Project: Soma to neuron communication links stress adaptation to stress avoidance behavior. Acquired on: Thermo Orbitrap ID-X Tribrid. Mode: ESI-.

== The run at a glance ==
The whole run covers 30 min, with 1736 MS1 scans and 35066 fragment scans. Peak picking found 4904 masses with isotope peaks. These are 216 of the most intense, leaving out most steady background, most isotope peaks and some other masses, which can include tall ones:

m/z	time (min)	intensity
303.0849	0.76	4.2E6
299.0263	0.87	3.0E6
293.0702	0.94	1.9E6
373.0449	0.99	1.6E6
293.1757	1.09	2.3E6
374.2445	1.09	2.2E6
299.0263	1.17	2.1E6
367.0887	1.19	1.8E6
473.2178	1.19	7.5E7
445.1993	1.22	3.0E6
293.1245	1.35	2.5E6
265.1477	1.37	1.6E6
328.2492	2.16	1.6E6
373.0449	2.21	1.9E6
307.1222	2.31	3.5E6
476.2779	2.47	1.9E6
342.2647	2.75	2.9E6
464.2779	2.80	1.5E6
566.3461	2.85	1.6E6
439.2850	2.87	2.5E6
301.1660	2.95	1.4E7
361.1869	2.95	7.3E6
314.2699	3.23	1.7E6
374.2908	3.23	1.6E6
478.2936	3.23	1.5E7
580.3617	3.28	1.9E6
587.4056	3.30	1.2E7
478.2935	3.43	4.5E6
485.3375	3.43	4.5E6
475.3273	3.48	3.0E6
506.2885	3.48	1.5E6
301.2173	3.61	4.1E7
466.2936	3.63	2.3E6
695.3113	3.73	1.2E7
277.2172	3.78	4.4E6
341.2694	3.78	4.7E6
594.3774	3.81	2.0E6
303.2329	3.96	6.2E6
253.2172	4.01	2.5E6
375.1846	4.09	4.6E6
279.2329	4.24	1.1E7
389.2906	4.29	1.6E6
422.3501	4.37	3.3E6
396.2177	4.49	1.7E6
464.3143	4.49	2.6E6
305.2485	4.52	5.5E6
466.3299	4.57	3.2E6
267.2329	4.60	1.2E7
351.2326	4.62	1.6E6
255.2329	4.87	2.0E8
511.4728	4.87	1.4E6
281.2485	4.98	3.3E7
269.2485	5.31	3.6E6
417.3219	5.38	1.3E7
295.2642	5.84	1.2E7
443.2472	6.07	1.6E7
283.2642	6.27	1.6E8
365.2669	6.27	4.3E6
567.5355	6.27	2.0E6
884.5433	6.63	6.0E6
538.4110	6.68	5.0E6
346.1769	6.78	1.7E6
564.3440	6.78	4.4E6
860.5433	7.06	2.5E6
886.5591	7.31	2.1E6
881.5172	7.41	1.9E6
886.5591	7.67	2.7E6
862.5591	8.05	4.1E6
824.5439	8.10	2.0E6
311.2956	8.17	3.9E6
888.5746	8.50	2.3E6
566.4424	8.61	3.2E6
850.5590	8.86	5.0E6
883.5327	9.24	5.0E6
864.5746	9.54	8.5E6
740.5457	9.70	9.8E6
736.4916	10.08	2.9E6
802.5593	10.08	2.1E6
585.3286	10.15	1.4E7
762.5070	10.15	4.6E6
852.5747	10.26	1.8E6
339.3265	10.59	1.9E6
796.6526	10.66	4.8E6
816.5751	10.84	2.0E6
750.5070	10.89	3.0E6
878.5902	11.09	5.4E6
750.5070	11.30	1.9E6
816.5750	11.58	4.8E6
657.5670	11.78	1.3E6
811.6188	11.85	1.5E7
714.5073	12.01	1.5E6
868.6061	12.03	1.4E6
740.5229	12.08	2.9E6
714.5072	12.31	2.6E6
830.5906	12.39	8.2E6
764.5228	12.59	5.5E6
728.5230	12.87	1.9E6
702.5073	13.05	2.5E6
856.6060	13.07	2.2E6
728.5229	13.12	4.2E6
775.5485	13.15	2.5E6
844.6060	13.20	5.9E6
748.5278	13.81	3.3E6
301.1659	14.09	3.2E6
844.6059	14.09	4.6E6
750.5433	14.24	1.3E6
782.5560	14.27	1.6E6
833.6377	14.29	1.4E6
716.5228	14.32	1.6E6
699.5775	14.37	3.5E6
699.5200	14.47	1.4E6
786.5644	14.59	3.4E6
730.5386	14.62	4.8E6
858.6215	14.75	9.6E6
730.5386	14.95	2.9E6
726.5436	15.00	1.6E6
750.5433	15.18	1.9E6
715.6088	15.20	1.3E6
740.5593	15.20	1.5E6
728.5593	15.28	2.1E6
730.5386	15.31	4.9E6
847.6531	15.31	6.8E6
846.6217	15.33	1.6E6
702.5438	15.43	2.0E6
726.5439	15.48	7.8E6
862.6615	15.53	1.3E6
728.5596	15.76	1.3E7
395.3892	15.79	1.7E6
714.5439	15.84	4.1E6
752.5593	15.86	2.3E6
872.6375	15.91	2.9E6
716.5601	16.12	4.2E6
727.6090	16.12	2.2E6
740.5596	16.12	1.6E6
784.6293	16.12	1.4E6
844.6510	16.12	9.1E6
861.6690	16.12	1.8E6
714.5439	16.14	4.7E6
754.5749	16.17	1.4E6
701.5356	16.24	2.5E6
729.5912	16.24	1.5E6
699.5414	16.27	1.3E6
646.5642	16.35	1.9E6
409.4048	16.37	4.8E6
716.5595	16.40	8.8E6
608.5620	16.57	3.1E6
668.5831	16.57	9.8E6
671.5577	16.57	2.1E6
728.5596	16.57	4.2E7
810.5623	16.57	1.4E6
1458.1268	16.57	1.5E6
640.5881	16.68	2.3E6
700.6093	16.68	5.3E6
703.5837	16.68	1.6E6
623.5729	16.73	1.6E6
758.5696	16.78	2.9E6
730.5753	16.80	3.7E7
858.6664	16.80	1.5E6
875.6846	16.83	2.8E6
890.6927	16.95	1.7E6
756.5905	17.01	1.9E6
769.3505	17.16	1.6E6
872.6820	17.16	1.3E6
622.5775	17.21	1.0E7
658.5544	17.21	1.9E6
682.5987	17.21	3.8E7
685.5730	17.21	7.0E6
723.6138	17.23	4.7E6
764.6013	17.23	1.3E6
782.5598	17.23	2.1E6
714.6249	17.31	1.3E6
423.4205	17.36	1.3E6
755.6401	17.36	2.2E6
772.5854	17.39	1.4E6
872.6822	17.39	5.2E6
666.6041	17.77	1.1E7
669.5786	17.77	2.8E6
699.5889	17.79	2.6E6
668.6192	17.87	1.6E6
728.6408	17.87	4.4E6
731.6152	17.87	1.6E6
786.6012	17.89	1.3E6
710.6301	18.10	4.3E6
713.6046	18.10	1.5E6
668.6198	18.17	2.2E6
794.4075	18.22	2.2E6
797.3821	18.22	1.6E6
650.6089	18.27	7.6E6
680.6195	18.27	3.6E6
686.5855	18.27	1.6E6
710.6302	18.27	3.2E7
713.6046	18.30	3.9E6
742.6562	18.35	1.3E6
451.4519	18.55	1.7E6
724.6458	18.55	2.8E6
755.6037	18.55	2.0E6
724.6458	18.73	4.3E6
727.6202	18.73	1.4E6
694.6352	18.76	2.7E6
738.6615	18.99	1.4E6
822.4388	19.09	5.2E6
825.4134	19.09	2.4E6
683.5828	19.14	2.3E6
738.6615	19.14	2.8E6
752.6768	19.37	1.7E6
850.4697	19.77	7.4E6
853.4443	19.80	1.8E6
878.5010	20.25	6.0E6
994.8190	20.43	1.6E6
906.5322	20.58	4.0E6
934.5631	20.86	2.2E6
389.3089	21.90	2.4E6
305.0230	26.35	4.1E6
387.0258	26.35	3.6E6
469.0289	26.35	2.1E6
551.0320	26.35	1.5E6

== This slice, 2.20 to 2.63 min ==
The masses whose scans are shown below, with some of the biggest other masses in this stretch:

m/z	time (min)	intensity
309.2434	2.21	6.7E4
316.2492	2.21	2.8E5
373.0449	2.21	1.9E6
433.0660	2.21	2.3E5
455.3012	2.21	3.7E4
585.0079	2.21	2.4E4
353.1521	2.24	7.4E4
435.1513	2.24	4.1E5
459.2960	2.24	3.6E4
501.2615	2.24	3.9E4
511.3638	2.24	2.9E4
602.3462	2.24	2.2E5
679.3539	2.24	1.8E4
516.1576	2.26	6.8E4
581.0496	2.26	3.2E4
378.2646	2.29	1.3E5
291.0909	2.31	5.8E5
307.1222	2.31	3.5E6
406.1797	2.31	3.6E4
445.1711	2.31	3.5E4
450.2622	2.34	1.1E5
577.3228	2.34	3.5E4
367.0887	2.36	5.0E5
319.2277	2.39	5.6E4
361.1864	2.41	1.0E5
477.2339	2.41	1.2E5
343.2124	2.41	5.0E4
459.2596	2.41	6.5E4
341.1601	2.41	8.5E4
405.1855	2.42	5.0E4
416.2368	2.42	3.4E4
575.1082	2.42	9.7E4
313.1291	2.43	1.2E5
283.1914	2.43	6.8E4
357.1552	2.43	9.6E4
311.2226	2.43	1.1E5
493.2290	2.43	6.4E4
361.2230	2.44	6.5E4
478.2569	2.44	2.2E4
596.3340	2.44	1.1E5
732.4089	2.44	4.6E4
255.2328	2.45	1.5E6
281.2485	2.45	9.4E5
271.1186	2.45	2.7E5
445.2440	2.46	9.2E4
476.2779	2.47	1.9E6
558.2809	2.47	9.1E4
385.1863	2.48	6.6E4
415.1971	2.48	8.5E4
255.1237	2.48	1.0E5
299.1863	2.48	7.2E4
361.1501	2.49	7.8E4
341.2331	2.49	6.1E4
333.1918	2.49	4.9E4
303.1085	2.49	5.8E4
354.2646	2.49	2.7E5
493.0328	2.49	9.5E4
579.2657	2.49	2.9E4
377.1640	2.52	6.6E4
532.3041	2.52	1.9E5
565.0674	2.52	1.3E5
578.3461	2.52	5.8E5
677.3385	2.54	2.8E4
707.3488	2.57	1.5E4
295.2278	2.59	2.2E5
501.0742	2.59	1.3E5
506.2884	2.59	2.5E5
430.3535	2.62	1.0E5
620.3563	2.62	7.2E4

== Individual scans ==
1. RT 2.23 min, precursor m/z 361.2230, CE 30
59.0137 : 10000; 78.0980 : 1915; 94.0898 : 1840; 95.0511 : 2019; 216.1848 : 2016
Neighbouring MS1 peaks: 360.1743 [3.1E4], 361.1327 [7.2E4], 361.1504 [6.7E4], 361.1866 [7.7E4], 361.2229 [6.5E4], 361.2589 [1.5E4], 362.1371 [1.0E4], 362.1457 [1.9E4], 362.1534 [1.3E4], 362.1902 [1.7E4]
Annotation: The ion is C18H33O7-. Estimated probability 0.93.
Peaks:
  95.0511: C6H7O-
  59.0137: C2H3O2-

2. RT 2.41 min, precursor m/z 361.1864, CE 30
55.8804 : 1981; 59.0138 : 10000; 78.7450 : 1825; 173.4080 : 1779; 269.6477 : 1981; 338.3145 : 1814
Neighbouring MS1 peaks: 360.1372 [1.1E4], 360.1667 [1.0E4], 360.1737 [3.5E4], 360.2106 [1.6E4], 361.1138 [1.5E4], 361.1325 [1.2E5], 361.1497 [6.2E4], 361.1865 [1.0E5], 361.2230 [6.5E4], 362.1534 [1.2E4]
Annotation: The ion is C17H29O8-. A better scan would help confirm this. Estimated probability 0.96. The spectrum may be mixed.
Peaks:
  59.0138: C2H3O2-

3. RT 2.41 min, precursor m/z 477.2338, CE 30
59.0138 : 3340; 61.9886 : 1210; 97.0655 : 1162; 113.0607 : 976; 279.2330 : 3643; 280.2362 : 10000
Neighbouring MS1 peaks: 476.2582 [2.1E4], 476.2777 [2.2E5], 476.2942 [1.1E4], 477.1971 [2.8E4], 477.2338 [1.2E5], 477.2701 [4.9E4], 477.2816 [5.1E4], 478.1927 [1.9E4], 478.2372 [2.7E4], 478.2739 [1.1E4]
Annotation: Best ion formula, uncertain: C22H37O11-. A better scan would help confirm this. Much of the strong signal is not assigned to this ion. The spectrum may be mixed.

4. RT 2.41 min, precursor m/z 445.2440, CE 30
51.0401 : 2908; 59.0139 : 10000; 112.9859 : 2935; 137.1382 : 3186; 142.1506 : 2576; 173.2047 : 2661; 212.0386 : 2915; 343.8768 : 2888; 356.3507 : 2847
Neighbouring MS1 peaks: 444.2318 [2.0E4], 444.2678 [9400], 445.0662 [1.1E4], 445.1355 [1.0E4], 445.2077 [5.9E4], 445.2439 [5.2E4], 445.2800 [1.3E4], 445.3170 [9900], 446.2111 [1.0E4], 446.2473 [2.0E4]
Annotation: Best ion formula, uncertain: C22H37O9-. A better scan would help confirm this. Much of the strong signal is not assigned to this ion. The spectrum may be mixed.

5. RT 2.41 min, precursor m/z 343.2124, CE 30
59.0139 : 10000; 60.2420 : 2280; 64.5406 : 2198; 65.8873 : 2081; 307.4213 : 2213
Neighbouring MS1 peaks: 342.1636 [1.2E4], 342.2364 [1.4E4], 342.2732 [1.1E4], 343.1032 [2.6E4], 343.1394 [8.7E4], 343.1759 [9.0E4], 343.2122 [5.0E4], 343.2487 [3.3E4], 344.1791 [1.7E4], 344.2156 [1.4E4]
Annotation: The ion is C18H31O6-. A better scan would help confirm this. Estimated probability 0.94. The spectrum may be mixed.
Peaks:
  59.0139: C2H3O2-

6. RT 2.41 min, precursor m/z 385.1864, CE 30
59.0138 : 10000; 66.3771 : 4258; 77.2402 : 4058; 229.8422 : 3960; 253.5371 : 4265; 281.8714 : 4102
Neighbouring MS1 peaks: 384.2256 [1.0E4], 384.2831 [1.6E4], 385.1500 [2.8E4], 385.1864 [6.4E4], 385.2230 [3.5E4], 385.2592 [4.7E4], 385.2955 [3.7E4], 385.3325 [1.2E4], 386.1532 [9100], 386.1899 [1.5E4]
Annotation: Best ion formula, uncertain: C19H29O8-. Much of the strong signal is not assigned to this ion. The spectrum may be mixed.

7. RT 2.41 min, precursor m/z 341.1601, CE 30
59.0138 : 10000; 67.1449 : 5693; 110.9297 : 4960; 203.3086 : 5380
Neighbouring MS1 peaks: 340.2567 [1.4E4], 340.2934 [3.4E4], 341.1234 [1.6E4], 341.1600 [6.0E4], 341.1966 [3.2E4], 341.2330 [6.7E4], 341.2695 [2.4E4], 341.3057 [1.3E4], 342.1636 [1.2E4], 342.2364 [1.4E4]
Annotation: The ion is C17H25O7-. A better scan would help confirm this. The spectrum may be mixed.

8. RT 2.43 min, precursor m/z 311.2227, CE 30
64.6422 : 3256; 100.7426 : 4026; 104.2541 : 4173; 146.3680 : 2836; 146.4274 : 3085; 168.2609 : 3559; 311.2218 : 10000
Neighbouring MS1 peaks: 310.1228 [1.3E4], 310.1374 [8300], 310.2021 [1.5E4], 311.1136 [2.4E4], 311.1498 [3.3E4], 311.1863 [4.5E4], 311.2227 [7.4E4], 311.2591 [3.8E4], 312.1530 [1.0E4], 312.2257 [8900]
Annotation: Best ion formula, uncertain: C18H31O4-. A better scan would help confirm this. The spectrum may be mixed.

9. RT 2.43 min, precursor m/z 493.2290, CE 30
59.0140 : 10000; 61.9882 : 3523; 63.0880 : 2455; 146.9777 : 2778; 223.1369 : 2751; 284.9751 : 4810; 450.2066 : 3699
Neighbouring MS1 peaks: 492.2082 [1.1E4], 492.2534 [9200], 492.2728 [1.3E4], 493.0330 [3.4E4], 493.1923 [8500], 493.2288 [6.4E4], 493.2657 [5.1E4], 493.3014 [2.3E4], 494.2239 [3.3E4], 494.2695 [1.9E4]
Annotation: The ion is C22H37O12-. This ion alone may not settle the call. Much of the strong signal is not assigned to this ion. The spectrum may be mixed.

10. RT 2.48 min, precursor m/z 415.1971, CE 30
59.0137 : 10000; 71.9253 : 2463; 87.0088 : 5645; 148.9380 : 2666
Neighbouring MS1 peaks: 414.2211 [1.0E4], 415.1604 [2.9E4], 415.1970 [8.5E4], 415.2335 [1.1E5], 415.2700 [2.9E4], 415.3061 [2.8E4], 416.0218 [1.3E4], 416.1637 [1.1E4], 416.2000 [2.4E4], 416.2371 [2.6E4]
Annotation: Best ion formula, uncertain: C20H31O9-. Estimated probability 0.51. The spectrum may be mixed.
Peaks:
  87.0088: C3H3O3-
  59.0137: C2H3O2-

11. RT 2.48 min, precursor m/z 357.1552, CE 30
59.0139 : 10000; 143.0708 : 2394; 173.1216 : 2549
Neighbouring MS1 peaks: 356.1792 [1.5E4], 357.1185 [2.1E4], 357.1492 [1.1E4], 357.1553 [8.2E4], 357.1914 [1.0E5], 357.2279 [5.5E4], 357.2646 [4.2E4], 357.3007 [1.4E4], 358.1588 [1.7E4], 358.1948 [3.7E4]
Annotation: Best ion formula, uncertain: C17H25O8-. Estimated probability 0.72. The spectrum may be mixed.
Peaks:
  143.0708: C7H11O3-
  59.0139: C2H3O2-

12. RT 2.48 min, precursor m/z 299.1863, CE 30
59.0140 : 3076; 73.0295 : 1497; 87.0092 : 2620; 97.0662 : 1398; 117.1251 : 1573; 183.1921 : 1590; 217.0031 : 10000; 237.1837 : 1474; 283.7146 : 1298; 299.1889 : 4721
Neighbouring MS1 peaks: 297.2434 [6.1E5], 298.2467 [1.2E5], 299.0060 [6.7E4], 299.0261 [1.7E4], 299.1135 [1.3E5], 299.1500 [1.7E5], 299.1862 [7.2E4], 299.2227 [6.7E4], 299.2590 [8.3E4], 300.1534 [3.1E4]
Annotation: Best ion formula, uncertain: C16H27O5-. A better scan would help confirm this. The spectrum may be mixed.

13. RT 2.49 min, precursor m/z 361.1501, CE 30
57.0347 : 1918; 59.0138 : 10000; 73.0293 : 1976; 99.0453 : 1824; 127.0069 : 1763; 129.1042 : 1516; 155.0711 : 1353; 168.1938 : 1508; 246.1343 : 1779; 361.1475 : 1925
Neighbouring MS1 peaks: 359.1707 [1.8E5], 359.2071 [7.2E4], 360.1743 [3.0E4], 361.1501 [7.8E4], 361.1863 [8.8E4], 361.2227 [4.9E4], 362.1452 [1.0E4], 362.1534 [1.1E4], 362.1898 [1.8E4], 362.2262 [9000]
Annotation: Best ion formula, uncertain: C16H25O9-. Estimated probability 0.69. The spectrum may be mixed.
Peaks:
  361.1475: C16H25O9- (precursor)
  155.0711: C8H11O3-
  99.0453: C5H7O2-
  73.0293: C3H5O2-
  59.0138: C2H3O2-
  57.0347: C3H5O-

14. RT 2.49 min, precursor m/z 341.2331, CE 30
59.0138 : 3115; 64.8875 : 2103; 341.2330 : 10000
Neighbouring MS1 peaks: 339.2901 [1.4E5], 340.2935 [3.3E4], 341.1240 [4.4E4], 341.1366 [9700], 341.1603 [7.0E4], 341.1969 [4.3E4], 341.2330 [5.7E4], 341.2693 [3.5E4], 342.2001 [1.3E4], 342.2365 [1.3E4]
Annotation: The ion is C19H33O5-. A better scan would help confirm this. Estimated probability 0.90. The spectrum may be mixed.
Peaks:
  341.2330: C19H33O5- (precursor)
  59.0138: C2H3O2-

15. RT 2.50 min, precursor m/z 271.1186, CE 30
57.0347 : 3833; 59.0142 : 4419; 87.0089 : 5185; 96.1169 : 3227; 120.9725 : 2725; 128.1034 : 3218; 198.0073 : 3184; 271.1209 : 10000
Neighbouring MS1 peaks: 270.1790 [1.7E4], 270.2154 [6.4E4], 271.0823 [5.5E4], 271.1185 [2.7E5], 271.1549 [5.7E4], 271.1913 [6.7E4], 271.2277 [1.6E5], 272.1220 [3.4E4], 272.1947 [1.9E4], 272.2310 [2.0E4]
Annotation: The ion is C13H19O6-. A better scan would help confirm this. Estimated probability 0.97. The spectrum may be mixed.
Peaks:
  271.1209: C13H19O6- (precursor)
  87.0089: C3H3O3- loss of C10H16O3
  59.0142: C2H3O2-
  57.0347: C3H5O-

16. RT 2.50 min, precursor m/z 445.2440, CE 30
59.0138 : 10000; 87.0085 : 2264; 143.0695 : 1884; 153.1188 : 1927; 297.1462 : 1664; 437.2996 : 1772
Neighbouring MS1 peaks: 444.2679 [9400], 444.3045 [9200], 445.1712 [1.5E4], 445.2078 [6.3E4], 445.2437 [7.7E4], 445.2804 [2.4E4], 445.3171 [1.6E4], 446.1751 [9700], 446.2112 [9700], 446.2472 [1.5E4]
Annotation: Best ion formula, uncertain: C22H37O9-. A better scan would help confirm this. Estimated probability 0.89. The spectrum may be mixed.
Peaks:
  87.0085: C3H3O3-
  59.0138: C2H3O2-

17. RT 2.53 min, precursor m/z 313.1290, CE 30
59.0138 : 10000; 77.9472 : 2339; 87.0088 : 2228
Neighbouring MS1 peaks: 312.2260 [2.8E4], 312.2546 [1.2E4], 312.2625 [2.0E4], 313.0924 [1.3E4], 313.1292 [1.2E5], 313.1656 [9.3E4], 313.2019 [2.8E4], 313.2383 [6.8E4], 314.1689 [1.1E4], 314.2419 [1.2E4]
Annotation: Best ion formula, uncertain: C15H21O7-. Estimated probability 0.89. The spectrum may be mixed.
Peaks:
  87.0088: C3H3O3-
  59.0138: C2H3O2-

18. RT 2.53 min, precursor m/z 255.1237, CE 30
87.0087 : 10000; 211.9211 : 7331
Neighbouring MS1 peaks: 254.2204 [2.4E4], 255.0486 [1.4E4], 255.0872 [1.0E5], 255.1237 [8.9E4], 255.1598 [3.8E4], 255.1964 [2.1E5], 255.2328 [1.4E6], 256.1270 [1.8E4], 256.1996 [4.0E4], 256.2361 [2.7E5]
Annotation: The ion is C13H19O5-. A better scan would help confirm this. Estimated probability 0.95. The spectrum may be mixed.
Peaks:
  87.0087: C3H3O3- loss of C10H16O2

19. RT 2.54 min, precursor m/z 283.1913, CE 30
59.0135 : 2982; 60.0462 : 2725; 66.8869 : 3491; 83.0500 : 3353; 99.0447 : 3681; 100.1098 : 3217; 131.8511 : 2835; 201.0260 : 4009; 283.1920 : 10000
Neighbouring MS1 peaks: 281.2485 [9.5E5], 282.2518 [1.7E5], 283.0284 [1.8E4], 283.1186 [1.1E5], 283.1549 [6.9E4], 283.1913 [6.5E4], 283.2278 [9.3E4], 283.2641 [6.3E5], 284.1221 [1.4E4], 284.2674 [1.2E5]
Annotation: Best ion formula, uncertain: C16H27O4-. The spectrum may be mixed.

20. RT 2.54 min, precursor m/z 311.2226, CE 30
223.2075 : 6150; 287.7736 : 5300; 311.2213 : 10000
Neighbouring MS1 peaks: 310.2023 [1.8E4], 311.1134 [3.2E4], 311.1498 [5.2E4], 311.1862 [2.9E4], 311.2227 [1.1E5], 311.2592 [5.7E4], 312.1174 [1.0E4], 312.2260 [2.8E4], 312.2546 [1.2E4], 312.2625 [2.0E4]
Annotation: The ion is C18H31O4-. A better scan would help confirm this. Estimated probability 0.95. The spectrum may be mixed.
Peaks:
  311.2213: C18H31O4- (precursor)
  223.2075: C15H27O- loss of C3H4O3

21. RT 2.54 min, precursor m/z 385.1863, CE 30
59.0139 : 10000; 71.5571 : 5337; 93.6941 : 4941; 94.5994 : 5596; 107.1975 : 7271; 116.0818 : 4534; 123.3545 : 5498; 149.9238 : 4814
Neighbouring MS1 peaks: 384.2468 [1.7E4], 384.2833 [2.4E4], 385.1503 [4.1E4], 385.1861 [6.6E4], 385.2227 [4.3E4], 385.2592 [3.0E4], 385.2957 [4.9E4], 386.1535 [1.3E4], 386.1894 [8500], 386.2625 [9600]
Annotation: The ion is C19H29O8-. A better scan would help confirm this. Much of the strong signal is not assigned to this ion. The spectrum may be mixed.

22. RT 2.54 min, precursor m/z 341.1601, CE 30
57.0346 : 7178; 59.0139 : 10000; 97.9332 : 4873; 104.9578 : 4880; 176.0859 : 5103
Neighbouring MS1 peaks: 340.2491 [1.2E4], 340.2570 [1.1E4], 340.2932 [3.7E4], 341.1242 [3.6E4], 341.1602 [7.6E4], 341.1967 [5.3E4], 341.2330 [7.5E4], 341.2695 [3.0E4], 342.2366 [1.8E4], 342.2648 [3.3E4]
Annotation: Best ion formula, uncertain: C17H25O7-. Estimated probability 0.90. The spectrum may be mixed.
Peaks:
  59.0139: C2H3O2-
  57.0346: C3H5O-

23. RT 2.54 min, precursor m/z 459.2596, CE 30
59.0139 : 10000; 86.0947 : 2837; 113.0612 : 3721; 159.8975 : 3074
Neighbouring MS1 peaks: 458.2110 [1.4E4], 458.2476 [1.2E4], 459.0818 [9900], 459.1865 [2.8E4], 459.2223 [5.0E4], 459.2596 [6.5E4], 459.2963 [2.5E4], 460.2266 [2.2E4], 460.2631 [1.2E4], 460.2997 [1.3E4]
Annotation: Best ion formula, uncertain: C23H39O9-. Estimated probability 0.77. The spectrum may be mixed.
Peaks:
  113.0612: C6H9O2-
  59.0139: C2H3O2-

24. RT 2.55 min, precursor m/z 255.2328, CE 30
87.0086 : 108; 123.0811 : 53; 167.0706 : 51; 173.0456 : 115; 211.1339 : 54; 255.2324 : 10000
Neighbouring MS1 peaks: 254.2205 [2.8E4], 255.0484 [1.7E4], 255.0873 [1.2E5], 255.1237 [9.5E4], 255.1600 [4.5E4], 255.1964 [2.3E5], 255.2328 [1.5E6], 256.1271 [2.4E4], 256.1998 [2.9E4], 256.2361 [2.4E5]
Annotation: Best ion formula, uncertain: C16H31O2-. A better scan would help confirm this.

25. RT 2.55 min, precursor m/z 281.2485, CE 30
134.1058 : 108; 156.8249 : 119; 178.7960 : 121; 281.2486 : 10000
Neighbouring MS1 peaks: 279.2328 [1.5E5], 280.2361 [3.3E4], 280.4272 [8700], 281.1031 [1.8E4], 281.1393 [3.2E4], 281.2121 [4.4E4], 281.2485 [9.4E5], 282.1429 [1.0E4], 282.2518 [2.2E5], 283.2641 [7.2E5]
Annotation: Best ion formula, uncertain: C18H33O2-.

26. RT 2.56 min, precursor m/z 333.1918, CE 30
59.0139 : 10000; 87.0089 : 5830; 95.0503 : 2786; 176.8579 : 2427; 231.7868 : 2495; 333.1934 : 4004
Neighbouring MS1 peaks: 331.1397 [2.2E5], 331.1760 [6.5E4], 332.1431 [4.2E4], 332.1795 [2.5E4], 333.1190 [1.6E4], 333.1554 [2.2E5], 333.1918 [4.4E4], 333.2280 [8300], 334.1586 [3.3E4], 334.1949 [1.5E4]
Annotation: Best ion formula, uncertain: C16H29O7-. Estimated probability 0.81. The spectrum may be mixed.
Peaks:
  333.1934: C16H29O7- (precursor)
  95.0503: C6H7O-
  87.0089: C3H3O3-
  59.0139: C2H3O2-

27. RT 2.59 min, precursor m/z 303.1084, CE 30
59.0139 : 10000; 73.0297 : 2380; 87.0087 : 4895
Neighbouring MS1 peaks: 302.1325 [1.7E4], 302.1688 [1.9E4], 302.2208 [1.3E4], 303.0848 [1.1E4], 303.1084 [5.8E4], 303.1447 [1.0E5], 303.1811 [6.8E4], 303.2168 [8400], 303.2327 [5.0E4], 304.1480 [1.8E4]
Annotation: The ion is C13H19O8-. A better scan would help confirm this. Estimated probability 0.92. The spectrum may be mixed.
Peaks:
  87.0087: C3H3O3-
  73.0297: C3H5O2-
  59.0139: C2H3O2-

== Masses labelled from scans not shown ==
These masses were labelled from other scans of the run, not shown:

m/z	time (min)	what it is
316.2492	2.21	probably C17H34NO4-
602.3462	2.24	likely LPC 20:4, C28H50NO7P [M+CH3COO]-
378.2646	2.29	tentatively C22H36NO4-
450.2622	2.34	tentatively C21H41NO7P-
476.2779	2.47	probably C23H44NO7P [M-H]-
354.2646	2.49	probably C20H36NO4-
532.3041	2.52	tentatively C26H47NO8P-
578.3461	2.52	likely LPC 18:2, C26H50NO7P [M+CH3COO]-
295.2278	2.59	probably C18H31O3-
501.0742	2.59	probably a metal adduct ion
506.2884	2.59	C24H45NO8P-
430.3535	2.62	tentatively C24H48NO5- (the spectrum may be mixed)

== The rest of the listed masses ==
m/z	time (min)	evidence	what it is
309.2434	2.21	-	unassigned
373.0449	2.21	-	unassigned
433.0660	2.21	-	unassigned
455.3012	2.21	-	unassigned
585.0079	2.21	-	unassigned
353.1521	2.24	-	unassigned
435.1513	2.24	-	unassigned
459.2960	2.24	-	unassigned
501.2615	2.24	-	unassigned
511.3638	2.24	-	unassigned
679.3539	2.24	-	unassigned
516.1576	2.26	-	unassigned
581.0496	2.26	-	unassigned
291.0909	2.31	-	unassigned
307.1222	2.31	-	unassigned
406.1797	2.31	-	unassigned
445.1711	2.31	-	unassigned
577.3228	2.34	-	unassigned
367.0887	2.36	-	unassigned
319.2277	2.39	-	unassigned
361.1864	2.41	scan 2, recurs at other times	probably C17H29O8- (the spectrum may be mixed) (perhaps background, or a peak's tail)
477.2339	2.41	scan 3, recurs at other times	tentatively C22H37O11- (the spectrum may be mixed) (perhaps background, or a peak's tail)
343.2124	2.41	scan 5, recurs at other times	probably C18H31O6- (the spectrum may be mixed) (perhaps background, or a peak's tail)
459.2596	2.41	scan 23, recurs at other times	tentatively C23H39O9- (the spectrum may be mixed) (perhaps background, or a peak's tail)
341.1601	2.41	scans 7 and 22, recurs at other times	probably C17H25O7- (the spectrum may be mixed) (perhaps background, or a peak's tail)
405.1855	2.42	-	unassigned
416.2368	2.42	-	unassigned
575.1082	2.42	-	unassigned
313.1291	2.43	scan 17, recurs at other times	tentatively C15H21O7- (the spectrum may be mixed) (perhaps background, or a peak's tail)
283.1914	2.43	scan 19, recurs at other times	tentatively C16H27O4- (the spectrum may be mixed) (perhaps background, or a peak's tail)
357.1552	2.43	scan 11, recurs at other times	tentatively C17H25O8- (the spectrum may be mixed) (perhaps background, or a peak's tail)
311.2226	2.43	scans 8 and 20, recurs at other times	tentatively C18H31O4- (the spectrum may be mixed) (perhaps background, or a peak's tail)
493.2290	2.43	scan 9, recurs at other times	probably C22H37O12- (the spectrum may be mixed) (perhaps background, or a peak's tail)
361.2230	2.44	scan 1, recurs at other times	C18H33O7- (perhaps background, or a peak's tail)
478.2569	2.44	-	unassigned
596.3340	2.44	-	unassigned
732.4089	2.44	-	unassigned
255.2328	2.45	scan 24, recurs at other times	tentatively C16H31O2- (perhaps background, or a peak's tail)
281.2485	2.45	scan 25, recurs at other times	tentatively C18H33O2- (perhaps background, or a peak's tail)
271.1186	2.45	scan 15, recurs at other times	probably C13H19O6- (the spectrum may be mixed) (perhaps background, or a peak's tail)
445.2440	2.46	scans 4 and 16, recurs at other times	tentatively C22H37O9- (the spectrum may be mixed) (perhaps background, or a peak's tail)
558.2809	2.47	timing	probably [M-H+CH3COONa]- of the molecule that gives 476.2779 (C23H44NO7P)
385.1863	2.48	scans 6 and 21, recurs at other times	tentatively C19H29O8- (the spectrum may be mixed) (perhaps background, or a peak's tail)
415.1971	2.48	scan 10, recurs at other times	tentatively C20H31O9- (the spectrum may be mixed) (perhaps background, or a peak's tail)
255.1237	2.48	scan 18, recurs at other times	probably C13H19O5- (the spectrum may be mixed) (perhaps background, or a peak's tail)
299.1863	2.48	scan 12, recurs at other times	tentatively C16H27O5- (the spectrum may be mixed) (perhaps background, or a peak's tail)
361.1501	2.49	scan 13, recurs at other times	tentatively C16H25O9- (the spectrum may be mixed) (perhaps background, or a peak's tail)
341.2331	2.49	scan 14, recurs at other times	probably C19H33O5- (the spectrum may be mixed) (perhaps background, or a peak's tail)
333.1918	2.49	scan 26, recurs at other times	tentatively C16H29O7- (the spectrum may be mixed) (perhaps background, or a peak's tail)
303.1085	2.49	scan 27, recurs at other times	probably C13H19O8- (the spectrum may be mixed) (perhaps background, or a peak's tail)
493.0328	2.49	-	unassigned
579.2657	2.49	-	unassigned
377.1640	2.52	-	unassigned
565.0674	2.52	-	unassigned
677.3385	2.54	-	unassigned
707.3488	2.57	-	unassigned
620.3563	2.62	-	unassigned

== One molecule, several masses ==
- At 2.47 min, 2 masses probably come from one molecule, C23H44NO7P: 476.2779 [M-H]- and 558.2809 [M-H+CH3COONa]-.